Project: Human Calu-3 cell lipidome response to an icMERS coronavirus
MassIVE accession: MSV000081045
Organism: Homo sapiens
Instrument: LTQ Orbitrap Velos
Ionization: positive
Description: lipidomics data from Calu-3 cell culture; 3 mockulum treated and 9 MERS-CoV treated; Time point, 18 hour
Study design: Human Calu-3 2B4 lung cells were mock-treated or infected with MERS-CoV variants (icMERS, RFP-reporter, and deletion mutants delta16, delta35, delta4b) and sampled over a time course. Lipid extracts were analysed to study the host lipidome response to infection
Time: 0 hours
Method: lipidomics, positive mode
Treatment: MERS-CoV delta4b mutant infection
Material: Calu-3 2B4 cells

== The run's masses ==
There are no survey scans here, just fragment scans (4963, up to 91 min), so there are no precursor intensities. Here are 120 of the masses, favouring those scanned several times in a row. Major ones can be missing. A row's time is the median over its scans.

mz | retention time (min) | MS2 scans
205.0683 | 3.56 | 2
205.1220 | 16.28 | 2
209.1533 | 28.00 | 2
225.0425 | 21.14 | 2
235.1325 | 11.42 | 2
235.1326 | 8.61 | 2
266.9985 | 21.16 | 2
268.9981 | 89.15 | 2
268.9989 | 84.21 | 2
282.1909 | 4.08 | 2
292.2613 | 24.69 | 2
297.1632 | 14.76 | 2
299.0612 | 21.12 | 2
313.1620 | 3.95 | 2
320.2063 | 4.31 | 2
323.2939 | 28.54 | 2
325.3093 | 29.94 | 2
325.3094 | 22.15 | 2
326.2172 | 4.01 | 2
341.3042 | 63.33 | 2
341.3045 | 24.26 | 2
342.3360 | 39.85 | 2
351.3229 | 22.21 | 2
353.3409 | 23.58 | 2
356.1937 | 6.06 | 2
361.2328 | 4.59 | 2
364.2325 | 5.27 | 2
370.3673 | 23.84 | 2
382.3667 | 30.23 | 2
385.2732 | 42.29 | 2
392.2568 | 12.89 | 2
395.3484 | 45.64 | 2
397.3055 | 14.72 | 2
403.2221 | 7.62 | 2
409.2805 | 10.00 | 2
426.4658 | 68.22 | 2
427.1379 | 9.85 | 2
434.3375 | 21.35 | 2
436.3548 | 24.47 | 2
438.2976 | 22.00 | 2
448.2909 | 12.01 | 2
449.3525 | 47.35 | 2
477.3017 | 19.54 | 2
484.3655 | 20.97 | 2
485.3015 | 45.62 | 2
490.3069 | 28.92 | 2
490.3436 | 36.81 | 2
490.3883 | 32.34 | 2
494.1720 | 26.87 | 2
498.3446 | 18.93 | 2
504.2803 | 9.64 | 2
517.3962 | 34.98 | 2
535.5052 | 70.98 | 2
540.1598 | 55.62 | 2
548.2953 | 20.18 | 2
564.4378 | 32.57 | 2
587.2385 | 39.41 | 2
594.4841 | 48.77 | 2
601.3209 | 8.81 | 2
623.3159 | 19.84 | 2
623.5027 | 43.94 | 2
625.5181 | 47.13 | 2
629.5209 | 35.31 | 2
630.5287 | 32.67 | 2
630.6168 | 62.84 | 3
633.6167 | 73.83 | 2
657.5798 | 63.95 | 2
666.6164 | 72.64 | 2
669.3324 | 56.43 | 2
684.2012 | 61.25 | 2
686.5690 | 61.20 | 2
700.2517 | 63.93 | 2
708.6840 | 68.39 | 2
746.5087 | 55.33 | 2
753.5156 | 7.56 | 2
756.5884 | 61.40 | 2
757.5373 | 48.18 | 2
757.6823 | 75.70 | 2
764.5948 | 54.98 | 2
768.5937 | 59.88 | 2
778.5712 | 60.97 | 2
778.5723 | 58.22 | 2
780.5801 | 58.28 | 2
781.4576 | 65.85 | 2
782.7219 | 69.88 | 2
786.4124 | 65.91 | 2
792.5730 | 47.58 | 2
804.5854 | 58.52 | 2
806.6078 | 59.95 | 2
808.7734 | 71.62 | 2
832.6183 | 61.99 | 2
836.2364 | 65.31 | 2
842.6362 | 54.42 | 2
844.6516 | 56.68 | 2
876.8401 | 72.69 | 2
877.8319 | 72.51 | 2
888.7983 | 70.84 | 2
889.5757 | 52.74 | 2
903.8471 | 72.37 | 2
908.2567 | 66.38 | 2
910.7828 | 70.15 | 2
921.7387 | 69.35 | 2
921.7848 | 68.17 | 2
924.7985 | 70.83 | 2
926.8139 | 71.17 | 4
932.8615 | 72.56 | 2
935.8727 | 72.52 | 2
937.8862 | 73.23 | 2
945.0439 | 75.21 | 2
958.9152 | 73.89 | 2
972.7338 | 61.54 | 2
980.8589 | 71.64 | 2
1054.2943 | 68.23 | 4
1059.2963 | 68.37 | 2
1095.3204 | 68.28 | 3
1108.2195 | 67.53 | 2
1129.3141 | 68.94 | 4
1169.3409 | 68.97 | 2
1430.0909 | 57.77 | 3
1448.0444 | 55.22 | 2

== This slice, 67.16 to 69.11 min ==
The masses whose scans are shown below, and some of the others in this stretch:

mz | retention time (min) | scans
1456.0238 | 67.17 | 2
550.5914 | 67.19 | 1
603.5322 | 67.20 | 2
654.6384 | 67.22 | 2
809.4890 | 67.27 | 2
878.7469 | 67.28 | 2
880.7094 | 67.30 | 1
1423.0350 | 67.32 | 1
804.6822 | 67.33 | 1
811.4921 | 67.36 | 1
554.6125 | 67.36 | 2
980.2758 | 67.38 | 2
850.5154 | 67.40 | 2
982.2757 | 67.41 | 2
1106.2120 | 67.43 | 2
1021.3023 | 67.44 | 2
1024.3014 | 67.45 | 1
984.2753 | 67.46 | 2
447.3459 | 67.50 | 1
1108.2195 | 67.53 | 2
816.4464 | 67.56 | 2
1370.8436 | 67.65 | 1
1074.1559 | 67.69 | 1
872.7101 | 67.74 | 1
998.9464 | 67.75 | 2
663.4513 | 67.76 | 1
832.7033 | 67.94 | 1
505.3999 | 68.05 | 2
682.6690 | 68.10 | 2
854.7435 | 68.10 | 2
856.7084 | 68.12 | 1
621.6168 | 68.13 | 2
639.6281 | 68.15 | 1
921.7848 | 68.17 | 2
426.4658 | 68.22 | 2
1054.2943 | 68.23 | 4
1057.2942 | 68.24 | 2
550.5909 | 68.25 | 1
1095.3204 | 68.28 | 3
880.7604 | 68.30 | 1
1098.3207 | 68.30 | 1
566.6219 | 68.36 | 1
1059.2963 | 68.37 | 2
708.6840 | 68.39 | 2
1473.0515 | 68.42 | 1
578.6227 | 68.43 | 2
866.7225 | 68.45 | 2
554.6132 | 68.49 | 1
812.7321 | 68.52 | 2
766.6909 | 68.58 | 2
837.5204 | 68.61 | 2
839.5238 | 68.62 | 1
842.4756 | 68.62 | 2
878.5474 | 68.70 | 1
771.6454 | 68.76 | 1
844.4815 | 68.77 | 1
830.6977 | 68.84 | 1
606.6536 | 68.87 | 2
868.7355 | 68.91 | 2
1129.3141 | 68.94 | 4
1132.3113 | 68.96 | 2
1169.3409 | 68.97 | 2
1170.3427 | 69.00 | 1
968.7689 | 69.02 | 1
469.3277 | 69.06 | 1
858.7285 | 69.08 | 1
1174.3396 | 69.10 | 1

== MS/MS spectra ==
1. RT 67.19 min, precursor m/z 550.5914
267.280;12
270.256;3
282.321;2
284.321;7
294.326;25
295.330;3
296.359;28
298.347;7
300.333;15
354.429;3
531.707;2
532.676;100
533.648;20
Best ion formula, uncertain: C37H76NO+. This scan alone may not settle the call.

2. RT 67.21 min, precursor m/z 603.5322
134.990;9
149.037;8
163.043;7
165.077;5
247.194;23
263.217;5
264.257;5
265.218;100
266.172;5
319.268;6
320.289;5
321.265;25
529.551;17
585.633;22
C39H71O4+; most likely C39H72O5 as [M+H-H2O]+. No structure assigned. Class: Glycerolipids. This scan alone may not settle the call.
Annotated peaks:
  265.218: C17H29O2+

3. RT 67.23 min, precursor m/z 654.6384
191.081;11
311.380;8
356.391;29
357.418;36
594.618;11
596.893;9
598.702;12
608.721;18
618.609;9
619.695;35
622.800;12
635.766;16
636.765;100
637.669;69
Best ion formula, uncertain: C41H84NO4+.

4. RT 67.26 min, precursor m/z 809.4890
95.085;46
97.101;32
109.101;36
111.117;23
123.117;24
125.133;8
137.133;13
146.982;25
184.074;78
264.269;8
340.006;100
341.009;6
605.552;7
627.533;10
Fragments with one fitting formula: 137.133 C10H17+, 125.133 C9H17+, 123.117 C9H15+, 111.117 C8H15+, 109.101 C8H13+, 97.101 C7H13+, 95.085 C7H11+.

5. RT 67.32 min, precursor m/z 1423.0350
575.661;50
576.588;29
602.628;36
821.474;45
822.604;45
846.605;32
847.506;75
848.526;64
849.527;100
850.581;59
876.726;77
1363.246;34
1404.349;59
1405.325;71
Best ion formula, uncertain: C77H150NO17P2+. Much of the strong signal is not assigned to this ion.

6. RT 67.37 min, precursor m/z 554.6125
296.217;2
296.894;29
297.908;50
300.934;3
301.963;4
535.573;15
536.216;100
Reads as inorganic or metal-containing ion.

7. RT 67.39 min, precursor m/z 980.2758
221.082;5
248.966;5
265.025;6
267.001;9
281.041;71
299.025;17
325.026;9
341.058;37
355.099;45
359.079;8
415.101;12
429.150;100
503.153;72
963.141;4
Reads as siloxane background ion. This scan alone may not settle the call.

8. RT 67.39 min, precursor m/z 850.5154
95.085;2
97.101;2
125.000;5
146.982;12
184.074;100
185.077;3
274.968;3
Best ion formula, uncertain: C46H77NO11P+.
Annotated peaks:
  125.000: C2H6O4P+
  184.074: C5H15NO4P+

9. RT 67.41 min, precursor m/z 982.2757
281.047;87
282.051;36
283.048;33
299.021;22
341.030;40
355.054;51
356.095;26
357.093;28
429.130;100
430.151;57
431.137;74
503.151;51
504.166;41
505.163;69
Reads as siloxane background ion. This scan alone may not settle the call.

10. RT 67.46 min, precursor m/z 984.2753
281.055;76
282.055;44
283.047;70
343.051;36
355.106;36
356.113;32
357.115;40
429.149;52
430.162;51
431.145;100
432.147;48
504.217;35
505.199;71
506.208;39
Reads as siloxane background ion. This scan alone may not settle the call.

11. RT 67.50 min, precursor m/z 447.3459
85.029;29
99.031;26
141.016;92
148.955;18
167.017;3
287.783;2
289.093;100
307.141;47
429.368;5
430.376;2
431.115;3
Best ion formula, uncertain: C28H47O4+. This scan alone may not settle the call. Much of the strong signal is not assigned to this ion.

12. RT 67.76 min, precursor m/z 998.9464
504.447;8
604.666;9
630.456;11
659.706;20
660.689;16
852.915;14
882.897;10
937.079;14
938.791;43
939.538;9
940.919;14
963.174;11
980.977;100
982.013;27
Best ion formula, uncertain: C65H124NO5+. This scan alone may not settle the call.

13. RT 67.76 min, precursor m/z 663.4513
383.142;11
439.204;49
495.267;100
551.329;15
[M+H]+ of C42H63O4P; probably Tris(2,4-di-tert-butylphenyl)phosphate, CC(C)(C)c1ccc(OP(=O)(Oc2ccc(C(C)(C)C)cc2C(C)(C)C)Oc2ccc(C(C)(C)C)cc2C(C)(C)C)c(C(C)(C)C)c1 or a near isomer. Class: Organic phosphoric acids and derivatives.
Structure candidates for C42H63O4P [M+H]+, most likely first:
  Tris(2,4-di-tert-butylphenyl)phosphate, CC(C)(C)c1ccc(OP(=O)(Oc2ccc(C(C)(C)C)cc2C(C)(C)C)Oc2ccc(C(C)(C)C)cc2C(C)(C)C)c(C(C)(C)C)c1, p=43%
  tris(3,5-ditert-butylphenyl) phosphate, CC(C)(C)c1cc(OP(=O)(Oc2cc(C(C)(C)C)cc(C(C)(C)C)c2)Oc2cc(C(C)(C)C)cc(C(C)(C)C)c2)cc(C(C)(C)C)c1, p=3%
  none of these, p=54%
Annotated peaks:
  383.142: C22H24O4P+
  439.204: C26H32O4P+
  495.267: C30H40O4P+ loss of C12H24
  551.329: C34H48O4P+ loss of C8H16

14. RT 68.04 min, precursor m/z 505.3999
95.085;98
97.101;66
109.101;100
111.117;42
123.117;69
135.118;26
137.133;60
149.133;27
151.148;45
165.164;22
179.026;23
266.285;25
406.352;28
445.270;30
Best ion formula, uncertain: C30H53N2O4+. This scan alone may not settle the call.
Annotated peaks:
  95.085: C7H11+
  97.101: C7H13+
  109.101: C8H13+
  111.117: C8H15+
  123.117: C9H15+
  135.118: C10H15+
  137.133: C10H17+
  149.133: C11H17+
  151.148: C11H19+
  165.164: C12H21+
  266.285: C18H36N+

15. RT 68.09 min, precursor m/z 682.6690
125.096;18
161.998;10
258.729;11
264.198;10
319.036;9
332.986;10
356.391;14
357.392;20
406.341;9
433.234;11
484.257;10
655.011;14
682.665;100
Best ion formula, uncertain: C43H88NO4+. This scan alone may not settle the call.

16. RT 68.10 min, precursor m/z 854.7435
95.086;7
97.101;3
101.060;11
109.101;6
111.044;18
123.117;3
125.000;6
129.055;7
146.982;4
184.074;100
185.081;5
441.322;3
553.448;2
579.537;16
Fragments with one fitting formula: 129.055 C6H9O3+, 111.044 C6H7O2+, 109.101 C8H13+, 101.060 C5H9O2+, 95.086 C7H11+.

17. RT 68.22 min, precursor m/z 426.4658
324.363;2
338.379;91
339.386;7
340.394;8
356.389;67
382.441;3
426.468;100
Ion formula C28H60NO+; adduct and structure open. Class: Organonitrogen compounds.
Annotated peaks:
  338.379: C23H48N+ loss of C5H12O
  340.394: C23H50N+ loss of C5H10O
  356.389: C23H50NO+ loss of C5H10
  426.468: precursor

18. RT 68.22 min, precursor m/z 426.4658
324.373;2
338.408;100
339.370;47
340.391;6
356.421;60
Ion formula C28H60NO+; adduct and structure open. This scan alone may not settle the call. Much of the strong signal is not assigned to this ion.

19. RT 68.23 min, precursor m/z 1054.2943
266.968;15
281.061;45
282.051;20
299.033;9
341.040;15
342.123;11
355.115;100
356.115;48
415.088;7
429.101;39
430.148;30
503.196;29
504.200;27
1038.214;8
Reads as siloxane background ion. This scan alone may not settle the call.

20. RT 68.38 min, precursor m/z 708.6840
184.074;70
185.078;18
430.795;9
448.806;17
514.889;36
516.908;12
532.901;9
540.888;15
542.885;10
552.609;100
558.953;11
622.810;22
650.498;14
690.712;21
Not annotated.

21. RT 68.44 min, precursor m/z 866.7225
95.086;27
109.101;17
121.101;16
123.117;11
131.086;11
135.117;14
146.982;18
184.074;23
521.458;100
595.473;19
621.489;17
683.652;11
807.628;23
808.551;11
triacylglycerol; TG 52:7; C55H92O6; [M+NH4]+. Sum composition; the individual chains are not resolved.
Annotated peaks:
  95.086: C7H11+
  109.101: C8H13+
  121.101: C9H13+
  123.117: C9H15+
  131.086: C10H11+
  135.117: C10H15+
  521.458: C33H61O4+
  595.473: C39H63O4+
  621.489: C41H65O4+
  683.652: C50H83+ loss of C5H13NO6

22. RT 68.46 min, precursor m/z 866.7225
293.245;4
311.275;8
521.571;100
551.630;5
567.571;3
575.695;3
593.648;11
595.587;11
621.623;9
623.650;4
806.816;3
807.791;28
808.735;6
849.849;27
Best ion formula, uncertain: C55H96NO6+.

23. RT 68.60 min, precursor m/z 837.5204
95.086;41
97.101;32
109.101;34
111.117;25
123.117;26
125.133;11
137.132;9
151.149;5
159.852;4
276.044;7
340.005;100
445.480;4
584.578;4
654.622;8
Fragments with one fitting formula: 137.132 C10H17+, 125.133 C9H17+, 123.117 C9H15+, 111.117 C8H15+, 109.101 C8H13+, 97.101 C7H13+, 95.086 C7H11+.

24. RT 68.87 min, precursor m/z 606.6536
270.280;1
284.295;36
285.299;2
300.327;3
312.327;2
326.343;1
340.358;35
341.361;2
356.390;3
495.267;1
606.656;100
Best ion formula, uncertain: C41H84NO+.
Structure candidates for C41H83NO [M+H]+, most likely first:
  CCCCCCCCCCCCCCCCCCCCCC(=O)NCCCCCCCCCCCCCCCCCCC (in silico), p=7%
  CCCCCCCCCCCCCCCCCCCCCCCNC(=O)CCCCCCCCCCCCCCCCC (in silico), p=5%
  none of these, p=88%
Annotated peaks:
  284.295: C18H38NO+
  300.327: C19H42NO+
  312.327: C20H42NO+
  340.358: C22H46NO+
  356.390: C23H50NO+
  606.656: precursor

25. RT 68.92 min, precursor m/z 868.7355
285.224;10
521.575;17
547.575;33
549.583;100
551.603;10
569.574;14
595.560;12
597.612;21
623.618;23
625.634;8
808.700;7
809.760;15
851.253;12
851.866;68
Best ion formula, uncertain: C55H98NO6+.

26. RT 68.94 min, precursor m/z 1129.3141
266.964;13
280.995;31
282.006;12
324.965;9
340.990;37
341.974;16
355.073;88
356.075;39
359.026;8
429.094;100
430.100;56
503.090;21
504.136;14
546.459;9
Reads as siloxane background ion. This scan alone may not settle the call.

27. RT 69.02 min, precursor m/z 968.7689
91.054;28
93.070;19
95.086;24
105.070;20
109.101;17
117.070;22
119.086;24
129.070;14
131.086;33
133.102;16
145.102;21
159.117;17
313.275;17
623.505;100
triacylglycerol; TG 60:12; C63H98O6; [M+NH4]+.
Annotated peaks:
  91.054: C7H7+
  93.070: C7H9+
  95.086: C7H11+
  105.070: C8H9+
  109.101: C8H13+
  117.070: C9H9+
  119.086: C9H11+
  129.070: C10H9+
  131.086: C10H11+
  133.102: C10H13+
  145.102: C11H13+
  159.117: C12H15+
  313.275: C19H37O3+
  623.505: C41H67O4+

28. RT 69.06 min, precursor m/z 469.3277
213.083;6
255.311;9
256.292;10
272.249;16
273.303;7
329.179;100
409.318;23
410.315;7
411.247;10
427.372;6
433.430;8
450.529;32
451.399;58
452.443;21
Best ion formula, uncertain: C28H46NaO4+. Another ion of the same compound would help confirm this.

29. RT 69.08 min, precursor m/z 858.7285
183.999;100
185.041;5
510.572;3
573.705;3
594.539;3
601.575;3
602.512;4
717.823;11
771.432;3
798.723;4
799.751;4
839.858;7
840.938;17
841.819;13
Best ion formula, uncertain: C50H101NO7P+. Another ion of the same compound would help confirm this.

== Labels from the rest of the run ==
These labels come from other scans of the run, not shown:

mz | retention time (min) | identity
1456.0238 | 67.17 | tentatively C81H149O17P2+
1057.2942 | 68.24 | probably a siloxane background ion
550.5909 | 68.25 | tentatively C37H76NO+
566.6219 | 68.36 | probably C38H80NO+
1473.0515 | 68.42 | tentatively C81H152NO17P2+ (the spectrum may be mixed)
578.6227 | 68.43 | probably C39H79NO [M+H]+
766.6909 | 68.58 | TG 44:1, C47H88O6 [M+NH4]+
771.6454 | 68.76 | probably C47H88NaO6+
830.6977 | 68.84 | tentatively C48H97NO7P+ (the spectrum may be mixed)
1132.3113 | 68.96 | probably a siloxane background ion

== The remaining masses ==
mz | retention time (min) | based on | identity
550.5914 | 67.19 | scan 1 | tentatively C37H76NO+
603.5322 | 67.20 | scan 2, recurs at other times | probably C39H72O5 [M+H-H2O]+ (perhaps background, or a peak's tail)
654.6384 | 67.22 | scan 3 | tentatively C41H84NO4+
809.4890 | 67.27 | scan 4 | unknown
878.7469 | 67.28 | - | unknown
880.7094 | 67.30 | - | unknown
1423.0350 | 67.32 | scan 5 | tentatively C77H150NO17P2+ (the spectrum may be mixed)
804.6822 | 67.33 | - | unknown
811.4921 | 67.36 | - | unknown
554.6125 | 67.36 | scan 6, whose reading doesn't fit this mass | unknown
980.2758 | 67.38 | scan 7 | probably a siloxane background ion
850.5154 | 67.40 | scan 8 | tentatively C46H77NO11P+
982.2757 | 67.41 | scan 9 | probably a siloxane background ion
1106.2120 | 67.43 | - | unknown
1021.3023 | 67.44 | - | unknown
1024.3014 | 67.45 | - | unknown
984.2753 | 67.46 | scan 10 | probably a siloxane background ion
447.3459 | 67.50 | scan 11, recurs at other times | tentatively C28H47O4+ (the spectrum may be mixed) (perhaps background, or a peak's tail)
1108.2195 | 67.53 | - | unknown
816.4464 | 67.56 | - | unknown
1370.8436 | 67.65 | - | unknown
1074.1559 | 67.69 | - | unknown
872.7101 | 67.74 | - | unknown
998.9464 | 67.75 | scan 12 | tentatively C65H124NO5+
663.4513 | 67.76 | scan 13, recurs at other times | likely Tris(2,4-di-tert-butylphenyl)phosphate or an isomer, C42H63O4P [M+H]+, usually a lab contaminant (perhaps background, or a peak's tail)
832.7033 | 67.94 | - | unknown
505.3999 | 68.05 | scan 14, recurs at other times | tentatively C30H53N2O4+ (perhaps background, or a peak's tail)
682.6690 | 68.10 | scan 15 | tentatively C43H88NO4+
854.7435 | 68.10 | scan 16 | unknown
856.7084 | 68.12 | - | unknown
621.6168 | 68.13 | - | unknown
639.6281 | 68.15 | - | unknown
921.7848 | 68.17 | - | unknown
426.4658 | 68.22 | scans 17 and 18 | C28H60NO+
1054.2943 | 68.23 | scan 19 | probably a siloxane background ion
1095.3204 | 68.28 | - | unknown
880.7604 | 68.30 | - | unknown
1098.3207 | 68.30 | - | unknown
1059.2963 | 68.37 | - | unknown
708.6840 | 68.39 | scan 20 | unknown
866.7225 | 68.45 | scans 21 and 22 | TG 52:7, C55H92O6 [M+NH4]+
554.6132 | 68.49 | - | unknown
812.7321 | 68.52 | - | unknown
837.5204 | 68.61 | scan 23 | unknown
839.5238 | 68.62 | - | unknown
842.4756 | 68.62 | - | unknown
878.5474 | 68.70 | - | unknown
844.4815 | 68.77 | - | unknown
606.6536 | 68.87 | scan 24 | tentatively C41H84NO+
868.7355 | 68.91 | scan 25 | tentatively C55H98NO6+
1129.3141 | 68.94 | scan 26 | probably a siloxane background ion
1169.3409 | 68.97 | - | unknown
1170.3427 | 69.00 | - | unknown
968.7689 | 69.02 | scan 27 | TG 60:12, C63H98O6 [M+NH4]+
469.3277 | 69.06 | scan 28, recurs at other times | tentatively C28H46NaO4+ (perhaps background, or a peak's tail)
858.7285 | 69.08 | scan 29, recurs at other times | tentatively C50H101NO7P+ (perhaps background, or a peak's tail)
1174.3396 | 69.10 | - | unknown